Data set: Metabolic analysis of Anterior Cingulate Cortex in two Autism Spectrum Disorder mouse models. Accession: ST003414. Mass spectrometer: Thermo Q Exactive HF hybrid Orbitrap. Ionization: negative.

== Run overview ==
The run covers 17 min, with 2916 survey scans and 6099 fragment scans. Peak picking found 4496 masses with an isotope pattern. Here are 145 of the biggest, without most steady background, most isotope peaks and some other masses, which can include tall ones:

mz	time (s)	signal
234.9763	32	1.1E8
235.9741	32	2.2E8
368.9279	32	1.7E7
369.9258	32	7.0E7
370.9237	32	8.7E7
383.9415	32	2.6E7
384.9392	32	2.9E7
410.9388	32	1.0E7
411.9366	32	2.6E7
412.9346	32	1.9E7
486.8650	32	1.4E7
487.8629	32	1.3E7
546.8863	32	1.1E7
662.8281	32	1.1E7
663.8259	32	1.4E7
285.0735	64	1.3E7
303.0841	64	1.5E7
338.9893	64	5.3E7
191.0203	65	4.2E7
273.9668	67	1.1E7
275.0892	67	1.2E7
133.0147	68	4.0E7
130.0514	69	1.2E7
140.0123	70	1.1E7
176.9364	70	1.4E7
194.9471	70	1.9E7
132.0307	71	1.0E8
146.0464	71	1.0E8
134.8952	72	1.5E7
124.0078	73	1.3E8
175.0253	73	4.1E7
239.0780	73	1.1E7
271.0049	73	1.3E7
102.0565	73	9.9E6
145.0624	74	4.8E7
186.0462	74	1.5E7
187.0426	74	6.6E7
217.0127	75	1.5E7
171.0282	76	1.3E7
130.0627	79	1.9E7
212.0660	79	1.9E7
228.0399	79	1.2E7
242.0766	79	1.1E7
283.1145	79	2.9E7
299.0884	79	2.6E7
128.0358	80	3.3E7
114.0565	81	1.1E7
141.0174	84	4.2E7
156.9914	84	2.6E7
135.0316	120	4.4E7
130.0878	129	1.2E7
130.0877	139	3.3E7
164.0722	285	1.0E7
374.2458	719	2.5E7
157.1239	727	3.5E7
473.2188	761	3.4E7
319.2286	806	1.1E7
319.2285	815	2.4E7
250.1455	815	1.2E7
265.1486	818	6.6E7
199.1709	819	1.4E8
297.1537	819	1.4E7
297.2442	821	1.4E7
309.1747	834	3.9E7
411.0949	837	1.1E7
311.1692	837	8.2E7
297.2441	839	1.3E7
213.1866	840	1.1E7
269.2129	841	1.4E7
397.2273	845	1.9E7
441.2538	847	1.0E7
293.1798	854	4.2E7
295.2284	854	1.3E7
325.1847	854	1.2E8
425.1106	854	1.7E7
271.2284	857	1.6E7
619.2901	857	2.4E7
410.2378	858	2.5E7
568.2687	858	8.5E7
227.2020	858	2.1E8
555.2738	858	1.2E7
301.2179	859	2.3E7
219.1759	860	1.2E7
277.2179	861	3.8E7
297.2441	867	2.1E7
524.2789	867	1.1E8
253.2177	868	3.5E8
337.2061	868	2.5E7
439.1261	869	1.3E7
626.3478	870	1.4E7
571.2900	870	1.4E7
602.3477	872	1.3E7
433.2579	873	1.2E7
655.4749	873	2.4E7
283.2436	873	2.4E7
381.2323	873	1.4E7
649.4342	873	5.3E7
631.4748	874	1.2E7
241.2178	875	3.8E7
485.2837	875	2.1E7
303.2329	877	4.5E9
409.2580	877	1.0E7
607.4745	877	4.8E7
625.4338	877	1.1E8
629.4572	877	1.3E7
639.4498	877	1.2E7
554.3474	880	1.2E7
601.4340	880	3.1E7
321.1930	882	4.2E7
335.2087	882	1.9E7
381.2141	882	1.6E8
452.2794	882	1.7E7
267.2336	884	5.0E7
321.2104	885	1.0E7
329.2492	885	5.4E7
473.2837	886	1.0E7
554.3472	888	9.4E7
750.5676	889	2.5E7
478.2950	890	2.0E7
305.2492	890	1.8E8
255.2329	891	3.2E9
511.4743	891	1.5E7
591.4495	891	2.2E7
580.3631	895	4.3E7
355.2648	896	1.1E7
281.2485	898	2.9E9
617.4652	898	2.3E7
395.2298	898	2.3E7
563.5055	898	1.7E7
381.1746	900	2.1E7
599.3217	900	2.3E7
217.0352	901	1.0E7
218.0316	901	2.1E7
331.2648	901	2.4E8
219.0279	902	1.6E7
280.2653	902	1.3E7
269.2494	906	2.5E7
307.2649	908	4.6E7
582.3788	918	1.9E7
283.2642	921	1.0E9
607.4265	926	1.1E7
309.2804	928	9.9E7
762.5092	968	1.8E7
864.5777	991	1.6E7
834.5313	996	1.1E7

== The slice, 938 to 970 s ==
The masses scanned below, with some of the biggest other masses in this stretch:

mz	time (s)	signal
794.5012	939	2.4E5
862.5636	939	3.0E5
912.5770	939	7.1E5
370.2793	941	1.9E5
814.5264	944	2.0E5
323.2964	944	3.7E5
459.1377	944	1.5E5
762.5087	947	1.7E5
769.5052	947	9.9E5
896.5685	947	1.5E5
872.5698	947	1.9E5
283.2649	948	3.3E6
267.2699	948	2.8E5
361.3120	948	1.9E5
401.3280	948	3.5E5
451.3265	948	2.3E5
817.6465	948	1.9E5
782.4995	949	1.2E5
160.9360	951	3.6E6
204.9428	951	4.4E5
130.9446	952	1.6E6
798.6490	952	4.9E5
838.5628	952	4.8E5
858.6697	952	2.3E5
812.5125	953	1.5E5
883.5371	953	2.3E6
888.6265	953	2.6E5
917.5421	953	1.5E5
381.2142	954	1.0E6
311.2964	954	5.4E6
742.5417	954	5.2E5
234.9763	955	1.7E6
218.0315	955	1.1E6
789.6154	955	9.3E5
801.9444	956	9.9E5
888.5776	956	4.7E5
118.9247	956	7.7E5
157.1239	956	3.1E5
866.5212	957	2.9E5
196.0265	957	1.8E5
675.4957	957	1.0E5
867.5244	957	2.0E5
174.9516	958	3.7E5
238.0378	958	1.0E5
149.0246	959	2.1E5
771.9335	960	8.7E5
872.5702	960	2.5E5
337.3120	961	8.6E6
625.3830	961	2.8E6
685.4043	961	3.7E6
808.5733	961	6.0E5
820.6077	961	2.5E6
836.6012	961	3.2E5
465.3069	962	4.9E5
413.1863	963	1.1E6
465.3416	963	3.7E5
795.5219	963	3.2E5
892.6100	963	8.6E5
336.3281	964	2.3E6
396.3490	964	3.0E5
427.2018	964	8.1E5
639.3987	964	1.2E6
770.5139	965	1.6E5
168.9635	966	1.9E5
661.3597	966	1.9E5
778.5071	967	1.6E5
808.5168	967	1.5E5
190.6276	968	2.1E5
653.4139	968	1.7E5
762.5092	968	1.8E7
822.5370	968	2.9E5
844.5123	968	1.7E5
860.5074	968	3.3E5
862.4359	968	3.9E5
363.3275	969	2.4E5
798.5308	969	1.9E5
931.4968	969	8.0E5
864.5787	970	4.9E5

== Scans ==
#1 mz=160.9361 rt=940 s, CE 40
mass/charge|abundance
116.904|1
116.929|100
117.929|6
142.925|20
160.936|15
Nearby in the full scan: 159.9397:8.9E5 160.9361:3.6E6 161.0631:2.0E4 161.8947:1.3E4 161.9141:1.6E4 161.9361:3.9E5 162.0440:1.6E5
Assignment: Likely inorganic or metal-containing ion.

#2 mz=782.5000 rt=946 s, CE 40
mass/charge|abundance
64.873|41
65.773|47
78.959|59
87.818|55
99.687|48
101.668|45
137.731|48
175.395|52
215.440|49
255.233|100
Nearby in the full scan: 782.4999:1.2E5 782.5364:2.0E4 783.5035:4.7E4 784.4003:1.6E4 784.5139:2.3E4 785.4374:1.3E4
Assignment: Tentative composition C40H74NNaO10P-. Another ion of the same compound would help confirm this. Some main peaks are unassigned, so the spectrum may be mixed.

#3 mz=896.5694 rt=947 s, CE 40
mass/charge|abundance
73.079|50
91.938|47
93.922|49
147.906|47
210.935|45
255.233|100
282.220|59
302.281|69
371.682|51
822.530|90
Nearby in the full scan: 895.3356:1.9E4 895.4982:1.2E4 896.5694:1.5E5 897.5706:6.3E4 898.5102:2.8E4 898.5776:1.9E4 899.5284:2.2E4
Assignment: Tentative composition C48H83NO12P-. A better scan would help confirm this.

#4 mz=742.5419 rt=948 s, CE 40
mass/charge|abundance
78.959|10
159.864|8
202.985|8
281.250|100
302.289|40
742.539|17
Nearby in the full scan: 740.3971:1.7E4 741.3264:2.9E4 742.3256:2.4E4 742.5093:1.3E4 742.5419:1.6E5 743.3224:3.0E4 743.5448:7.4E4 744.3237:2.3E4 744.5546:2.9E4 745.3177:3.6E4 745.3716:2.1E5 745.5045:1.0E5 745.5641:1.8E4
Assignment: C41H77NO8P-; most likely C41H78NO8P as [M-H]-. No structure assigned. Likely class: Glycerophospholipids.
Assigned peaks: 78.959 O3P-; 281.250 C18H33O2-; 742.539 C41H77NO8P- precursor

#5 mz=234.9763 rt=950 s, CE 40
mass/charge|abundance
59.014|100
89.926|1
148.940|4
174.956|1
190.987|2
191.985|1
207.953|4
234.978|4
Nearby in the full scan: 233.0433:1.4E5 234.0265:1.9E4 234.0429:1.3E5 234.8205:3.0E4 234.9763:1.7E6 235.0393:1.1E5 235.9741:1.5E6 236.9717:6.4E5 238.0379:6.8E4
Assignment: Formula candidates: C6H4ClN2O6- 0.12. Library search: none.

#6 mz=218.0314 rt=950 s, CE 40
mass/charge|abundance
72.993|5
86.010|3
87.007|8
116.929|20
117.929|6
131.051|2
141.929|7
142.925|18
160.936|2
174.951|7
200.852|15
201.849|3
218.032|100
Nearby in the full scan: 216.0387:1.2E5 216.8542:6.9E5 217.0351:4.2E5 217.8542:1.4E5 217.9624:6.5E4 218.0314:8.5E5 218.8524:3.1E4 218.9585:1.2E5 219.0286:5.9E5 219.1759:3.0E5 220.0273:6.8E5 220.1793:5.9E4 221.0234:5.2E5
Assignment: Likely inorganic or metal-containing ion.

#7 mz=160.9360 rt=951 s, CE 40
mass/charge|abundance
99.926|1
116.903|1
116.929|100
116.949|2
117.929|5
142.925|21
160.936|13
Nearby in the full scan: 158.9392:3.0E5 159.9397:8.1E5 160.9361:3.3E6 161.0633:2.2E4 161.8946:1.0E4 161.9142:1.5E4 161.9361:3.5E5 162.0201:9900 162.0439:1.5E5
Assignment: Likely inorganic or metal-containing ion.

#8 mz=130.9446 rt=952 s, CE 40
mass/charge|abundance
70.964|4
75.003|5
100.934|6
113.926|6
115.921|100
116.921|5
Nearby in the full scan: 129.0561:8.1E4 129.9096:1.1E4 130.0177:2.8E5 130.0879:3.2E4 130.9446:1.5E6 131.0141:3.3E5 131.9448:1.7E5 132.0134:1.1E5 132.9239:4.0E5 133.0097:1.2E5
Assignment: Likely inorganic or metal-containing ion.

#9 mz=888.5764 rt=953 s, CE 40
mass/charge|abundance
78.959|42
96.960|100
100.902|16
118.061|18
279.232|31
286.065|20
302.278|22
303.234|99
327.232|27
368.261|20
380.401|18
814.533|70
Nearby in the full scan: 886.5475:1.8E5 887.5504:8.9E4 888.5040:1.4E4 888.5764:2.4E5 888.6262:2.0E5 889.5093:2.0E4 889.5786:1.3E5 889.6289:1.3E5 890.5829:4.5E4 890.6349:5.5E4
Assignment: Ion formula C50H83NO10P-; adduct and structure open. A better scan would help confirm this.

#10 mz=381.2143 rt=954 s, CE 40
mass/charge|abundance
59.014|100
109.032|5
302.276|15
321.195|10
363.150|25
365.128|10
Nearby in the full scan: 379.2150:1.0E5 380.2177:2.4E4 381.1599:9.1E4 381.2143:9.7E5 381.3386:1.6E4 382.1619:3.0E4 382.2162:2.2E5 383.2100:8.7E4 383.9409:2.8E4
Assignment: Formula candidates: C17H33O9- 0.15. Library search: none.

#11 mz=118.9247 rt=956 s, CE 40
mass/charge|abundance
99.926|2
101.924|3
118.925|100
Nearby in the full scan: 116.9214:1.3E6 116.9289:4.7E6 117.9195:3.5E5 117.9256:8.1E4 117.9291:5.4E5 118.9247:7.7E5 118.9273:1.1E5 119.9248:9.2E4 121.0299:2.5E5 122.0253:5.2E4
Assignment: Likely inorganic or metal-containing ion. A better scan would help confirm this.

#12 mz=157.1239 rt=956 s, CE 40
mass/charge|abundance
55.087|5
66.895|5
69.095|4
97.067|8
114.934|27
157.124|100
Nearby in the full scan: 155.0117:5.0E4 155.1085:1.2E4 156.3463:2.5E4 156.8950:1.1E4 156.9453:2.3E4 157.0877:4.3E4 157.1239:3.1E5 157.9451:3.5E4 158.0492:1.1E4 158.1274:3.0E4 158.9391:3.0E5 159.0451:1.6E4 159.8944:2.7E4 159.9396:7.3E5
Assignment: C9H17O2-; most likely C9H18O2 as [M-H]-. No structure assigned.

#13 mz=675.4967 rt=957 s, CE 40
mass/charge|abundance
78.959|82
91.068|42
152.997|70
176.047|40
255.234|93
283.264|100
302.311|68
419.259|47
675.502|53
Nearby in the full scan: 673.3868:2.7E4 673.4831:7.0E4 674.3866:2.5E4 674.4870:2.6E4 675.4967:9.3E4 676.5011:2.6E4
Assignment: Level 3: PA 16:0_18:0 | C37H73O8P | [M-H]-.
Assigned peaks: 78.959 O3P-; 152.997 C3H6O5P-; 255.234 C16H31O2-; 283.264 C18H35O2-; 419.259 C21H40O6P-; 675.502 C37H72O8P- precursor

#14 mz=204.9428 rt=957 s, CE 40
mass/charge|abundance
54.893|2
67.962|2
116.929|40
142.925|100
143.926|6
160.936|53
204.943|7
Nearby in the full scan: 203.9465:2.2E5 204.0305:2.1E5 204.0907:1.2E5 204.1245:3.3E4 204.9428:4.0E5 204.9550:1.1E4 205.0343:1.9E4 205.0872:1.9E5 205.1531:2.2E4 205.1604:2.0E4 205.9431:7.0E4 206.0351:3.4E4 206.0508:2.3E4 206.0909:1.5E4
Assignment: Likely inorganic or metal-containing ion.

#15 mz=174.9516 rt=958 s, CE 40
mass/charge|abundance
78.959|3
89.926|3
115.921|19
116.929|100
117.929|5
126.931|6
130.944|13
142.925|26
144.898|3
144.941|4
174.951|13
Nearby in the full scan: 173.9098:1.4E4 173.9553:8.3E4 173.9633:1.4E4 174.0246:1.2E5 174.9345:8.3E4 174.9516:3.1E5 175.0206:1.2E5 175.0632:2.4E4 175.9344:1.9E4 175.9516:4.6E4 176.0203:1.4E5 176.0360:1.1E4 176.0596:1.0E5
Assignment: Likely inorganic or metal-containing ion.

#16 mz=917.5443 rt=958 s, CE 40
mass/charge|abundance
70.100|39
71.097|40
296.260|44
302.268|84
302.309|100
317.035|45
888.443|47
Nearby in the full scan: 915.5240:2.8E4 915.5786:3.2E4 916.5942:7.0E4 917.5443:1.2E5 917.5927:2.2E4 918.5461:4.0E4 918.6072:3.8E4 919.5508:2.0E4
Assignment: Tentative composition C47H82O15P-. A better scan would help confirm this. Some main peaks are unassigned, so the spectrum may be mixed.

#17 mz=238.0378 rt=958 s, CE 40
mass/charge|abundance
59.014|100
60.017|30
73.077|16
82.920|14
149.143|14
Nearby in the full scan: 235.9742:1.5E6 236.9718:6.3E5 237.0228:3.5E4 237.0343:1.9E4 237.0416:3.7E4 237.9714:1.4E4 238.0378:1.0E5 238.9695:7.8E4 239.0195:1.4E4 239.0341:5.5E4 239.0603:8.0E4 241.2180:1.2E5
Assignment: Formula: undetermined. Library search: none.

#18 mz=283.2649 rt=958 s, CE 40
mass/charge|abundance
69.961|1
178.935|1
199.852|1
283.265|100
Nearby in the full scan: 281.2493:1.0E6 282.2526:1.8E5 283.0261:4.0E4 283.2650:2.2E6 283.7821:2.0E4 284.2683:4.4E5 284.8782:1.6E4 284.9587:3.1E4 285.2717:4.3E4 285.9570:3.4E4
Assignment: Ion formula C18H35O2-; adduct and structure open. Possibly formed in the source.

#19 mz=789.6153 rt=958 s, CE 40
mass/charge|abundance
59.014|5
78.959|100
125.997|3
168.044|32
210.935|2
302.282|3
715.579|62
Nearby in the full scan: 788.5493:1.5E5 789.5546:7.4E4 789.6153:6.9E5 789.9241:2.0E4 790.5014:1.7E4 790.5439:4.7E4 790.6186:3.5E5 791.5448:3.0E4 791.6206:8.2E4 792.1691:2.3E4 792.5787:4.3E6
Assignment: Lipid SM 36:1;O2 (C41H83N2O6P, [M+CH3COO]-); chains and positions are not fixed.
Assigned peaks: 59.014 C2H3O2-; 78.959 O3P-; 168.044 C4H11NO4P-; 715.579 C40H80N2O6P- (loss of C3H6O2)

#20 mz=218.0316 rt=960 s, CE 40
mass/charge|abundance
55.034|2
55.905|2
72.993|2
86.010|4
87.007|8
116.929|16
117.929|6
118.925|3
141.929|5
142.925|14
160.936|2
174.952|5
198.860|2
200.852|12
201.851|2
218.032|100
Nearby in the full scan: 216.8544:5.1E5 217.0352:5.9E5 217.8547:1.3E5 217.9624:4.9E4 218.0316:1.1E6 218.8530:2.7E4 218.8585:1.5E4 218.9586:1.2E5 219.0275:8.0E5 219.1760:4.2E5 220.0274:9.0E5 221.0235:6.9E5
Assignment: Likely inorganic or metal-containing ion.

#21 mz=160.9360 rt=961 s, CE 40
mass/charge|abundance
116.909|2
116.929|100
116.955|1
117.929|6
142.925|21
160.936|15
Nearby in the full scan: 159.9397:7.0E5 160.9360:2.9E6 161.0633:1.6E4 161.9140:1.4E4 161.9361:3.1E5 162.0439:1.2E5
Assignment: Likely inorganic or metal-containing ion.

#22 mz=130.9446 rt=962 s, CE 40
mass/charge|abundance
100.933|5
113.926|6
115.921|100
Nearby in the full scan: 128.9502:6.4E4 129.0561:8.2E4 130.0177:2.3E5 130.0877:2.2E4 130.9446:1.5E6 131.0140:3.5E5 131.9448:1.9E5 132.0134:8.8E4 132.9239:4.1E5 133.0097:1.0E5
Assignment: Likely inorganic or metal-containing ion.

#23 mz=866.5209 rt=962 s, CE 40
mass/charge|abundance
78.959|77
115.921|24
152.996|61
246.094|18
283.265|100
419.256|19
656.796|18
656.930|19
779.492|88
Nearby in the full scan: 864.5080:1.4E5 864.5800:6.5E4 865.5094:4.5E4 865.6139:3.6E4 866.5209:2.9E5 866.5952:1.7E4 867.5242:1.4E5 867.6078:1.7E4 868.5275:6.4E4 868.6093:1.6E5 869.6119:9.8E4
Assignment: Tentative composition C46H77NO12P-.
Assigned peaks: 78.959 O3P-; 152.996 C3H6O5P-; 283.265 C18H35O2-

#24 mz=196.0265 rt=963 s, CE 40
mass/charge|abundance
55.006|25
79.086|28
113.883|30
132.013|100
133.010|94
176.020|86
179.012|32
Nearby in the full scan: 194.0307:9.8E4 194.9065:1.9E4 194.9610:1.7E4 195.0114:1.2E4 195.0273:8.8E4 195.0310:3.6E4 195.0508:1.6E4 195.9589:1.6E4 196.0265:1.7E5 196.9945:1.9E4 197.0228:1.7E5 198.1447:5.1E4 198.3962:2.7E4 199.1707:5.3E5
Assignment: Neutral losses: HF to 176.020, C2H8NO4P to 55.006. Formula: undetermined. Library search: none.

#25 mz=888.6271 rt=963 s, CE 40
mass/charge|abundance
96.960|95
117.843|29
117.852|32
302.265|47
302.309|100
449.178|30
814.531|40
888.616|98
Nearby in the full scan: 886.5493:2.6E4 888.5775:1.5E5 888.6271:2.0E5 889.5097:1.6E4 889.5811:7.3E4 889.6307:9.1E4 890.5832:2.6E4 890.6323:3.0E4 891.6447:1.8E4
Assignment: Tentative composition C48H90NO11S-.

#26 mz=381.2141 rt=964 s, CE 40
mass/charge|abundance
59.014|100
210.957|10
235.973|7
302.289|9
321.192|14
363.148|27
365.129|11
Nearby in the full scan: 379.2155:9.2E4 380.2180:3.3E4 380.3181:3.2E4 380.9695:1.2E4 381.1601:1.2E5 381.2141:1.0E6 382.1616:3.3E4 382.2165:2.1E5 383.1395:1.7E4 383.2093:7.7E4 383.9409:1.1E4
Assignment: Neutral losses: C2H4O2 to 321.192. Formula candidates: C17H33O9- 0.47. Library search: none.

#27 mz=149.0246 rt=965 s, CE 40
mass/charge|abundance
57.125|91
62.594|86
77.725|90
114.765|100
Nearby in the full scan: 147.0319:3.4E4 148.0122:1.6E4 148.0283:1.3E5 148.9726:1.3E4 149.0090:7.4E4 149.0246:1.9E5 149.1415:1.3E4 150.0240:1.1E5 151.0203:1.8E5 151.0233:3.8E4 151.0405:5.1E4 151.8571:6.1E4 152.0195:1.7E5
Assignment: Tentative composition C8H5O3-. A better scan would help confirm this. Some main peaks are unassigned, so the spectrum may be mixed.

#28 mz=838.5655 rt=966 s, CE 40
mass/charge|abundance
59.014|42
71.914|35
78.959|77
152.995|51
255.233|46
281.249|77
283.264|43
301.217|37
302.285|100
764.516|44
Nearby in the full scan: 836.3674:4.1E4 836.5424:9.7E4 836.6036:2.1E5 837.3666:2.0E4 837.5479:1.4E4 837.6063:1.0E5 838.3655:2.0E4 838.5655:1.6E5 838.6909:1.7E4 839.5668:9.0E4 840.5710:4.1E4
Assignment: Tentative composition C46H81NO10P-.

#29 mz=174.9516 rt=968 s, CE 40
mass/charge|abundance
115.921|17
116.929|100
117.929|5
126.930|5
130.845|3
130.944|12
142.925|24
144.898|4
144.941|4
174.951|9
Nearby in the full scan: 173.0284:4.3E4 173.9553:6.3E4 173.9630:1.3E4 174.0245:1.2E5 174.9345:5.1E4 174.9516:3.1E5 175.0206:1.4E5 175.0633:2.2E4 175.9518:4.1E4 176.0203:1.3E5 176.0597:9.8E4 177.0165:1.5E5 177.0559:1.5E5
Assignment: Likely inorganic or metal-containing ion.

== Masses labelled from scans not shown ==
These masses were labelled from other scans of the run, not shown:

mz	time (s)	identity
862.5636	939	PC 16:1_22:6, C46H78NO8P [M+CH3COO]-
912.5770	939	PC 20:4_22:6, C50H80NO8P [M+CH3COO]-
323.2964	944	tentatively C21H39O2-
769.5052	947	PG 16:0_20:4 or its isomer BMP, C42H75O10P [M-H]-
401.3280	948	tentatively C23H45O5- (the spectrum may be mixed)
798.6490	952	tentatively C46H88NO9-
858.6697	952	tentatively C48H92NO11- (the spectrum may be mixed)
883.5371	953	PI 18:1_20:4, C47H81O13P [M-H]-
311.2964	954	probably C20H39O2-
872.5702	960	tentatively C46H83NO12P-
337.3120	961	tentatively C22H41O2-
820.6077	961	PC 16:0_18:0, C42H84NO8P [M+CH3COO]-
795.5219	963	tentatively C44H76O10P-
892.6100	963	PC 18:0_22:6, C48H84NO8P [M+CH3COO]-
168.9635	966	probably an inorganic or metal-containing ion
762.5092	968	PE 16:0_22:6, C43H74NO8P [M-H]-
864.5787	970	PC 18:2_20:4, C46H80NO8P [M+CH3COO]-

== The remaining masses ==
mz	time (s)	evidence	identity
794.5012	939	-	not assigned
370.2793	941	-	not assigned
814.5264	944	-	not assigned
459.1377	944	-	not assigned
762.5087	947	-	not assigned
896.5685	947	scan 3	tentatively C48H83NO12P-
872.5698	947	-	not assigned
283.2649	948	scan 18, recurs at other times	probably C18H35O2- (perhaps background, or a peak's tail)
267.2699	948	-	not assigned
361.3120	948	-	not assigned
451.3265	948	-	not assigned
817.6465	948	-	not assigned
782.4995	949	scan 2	tentatively C40H74NNaO10P- (the spectrum may be mixed)
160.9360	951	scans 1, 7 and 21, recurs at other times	probably an inorganic or metal-containing ion (perhaps background, or a peak's tail)
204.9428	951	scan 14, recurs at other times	probably an inorganic or metal-containing ion (perhaps background, or a peak's tail)
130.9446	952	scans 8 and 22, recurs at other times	probably an inorganic or metal-containing ion (perhaps background, or a peak's tail)
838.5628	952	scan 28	tentatively C46H81NO10P-
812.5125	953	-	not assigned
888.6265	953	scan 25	tentatively C48H90NO11S-
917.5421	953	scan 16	tentatively C47H82O15P- (the spectrum may be mixed)
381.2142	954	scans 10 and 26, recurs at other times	not assigned (perhaps background, or a peak's tail)
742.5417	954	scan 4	probably C41H78NO8P [M-H]-
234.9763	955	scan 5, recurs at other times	not assigned (perhaps background, or a peak's tail)
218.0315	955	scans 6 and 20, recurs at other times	probably an inorganic or metal-containing ion (perhaps background, or a peak's tail)
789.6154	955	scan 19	SM 36:1;O2, C41H83N2O6P [M+CH3COO]-
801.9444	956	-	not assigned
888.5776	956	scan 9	probably C50H83NO10P-
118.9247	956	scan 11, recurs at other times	probably an inorganic or metal-containing ion (perhaps background, or a peak's tail)
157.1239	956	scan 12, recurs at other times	probably C9H18O2 [M-H]- (perhaps background, or a peak's tail)
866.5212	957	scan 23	tentatively C46H77NO12P-
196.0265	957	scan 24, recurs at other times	not assigned (perhaps background, or a peak's tail)
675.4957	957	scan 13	PA 16:0_18:0, C37H73O8P [M-H]-
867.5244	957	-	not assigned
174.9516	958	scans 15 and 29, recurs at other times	probably an inorganic or metal-containing ion (perhaps background, or a peak's tail)
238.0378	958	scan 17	not assigned
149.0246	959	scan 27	tentatively C8H5O3- (the spectrum may be mixed)
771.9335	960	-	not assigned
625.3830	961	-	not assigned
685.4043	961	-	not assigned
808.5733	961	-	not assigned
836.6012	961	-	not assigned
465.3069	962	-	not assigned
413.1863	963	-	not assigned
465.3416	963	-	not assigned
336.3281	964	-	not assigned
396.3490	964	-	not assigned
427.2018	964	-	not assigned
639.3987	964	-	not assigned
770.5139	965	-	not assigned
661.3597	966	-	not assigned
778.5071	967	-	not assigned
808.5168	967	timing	probably [M+HCOO]- of the molecule that gives 762.5092 (PE 16:0_22:6)
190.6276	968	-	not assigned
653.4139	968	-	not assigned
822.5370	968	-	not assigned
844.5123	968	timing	probably [M-H+CH3COONa]- of the molecule that gives 762.5092 (PE 16:0_22:6)
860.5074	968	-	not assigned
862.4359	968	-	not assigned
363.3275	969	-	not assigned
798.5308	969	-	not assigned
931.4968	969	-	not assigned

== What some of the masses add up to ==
- At 968 s, 3 masses probably come from one molecule, PE 16:0_22:6 (C43H74NO8P): 762.5092 [M-H]-, 808.5168 [M+HCOO]- and 844.5123 [M-H+CH3COONa]-.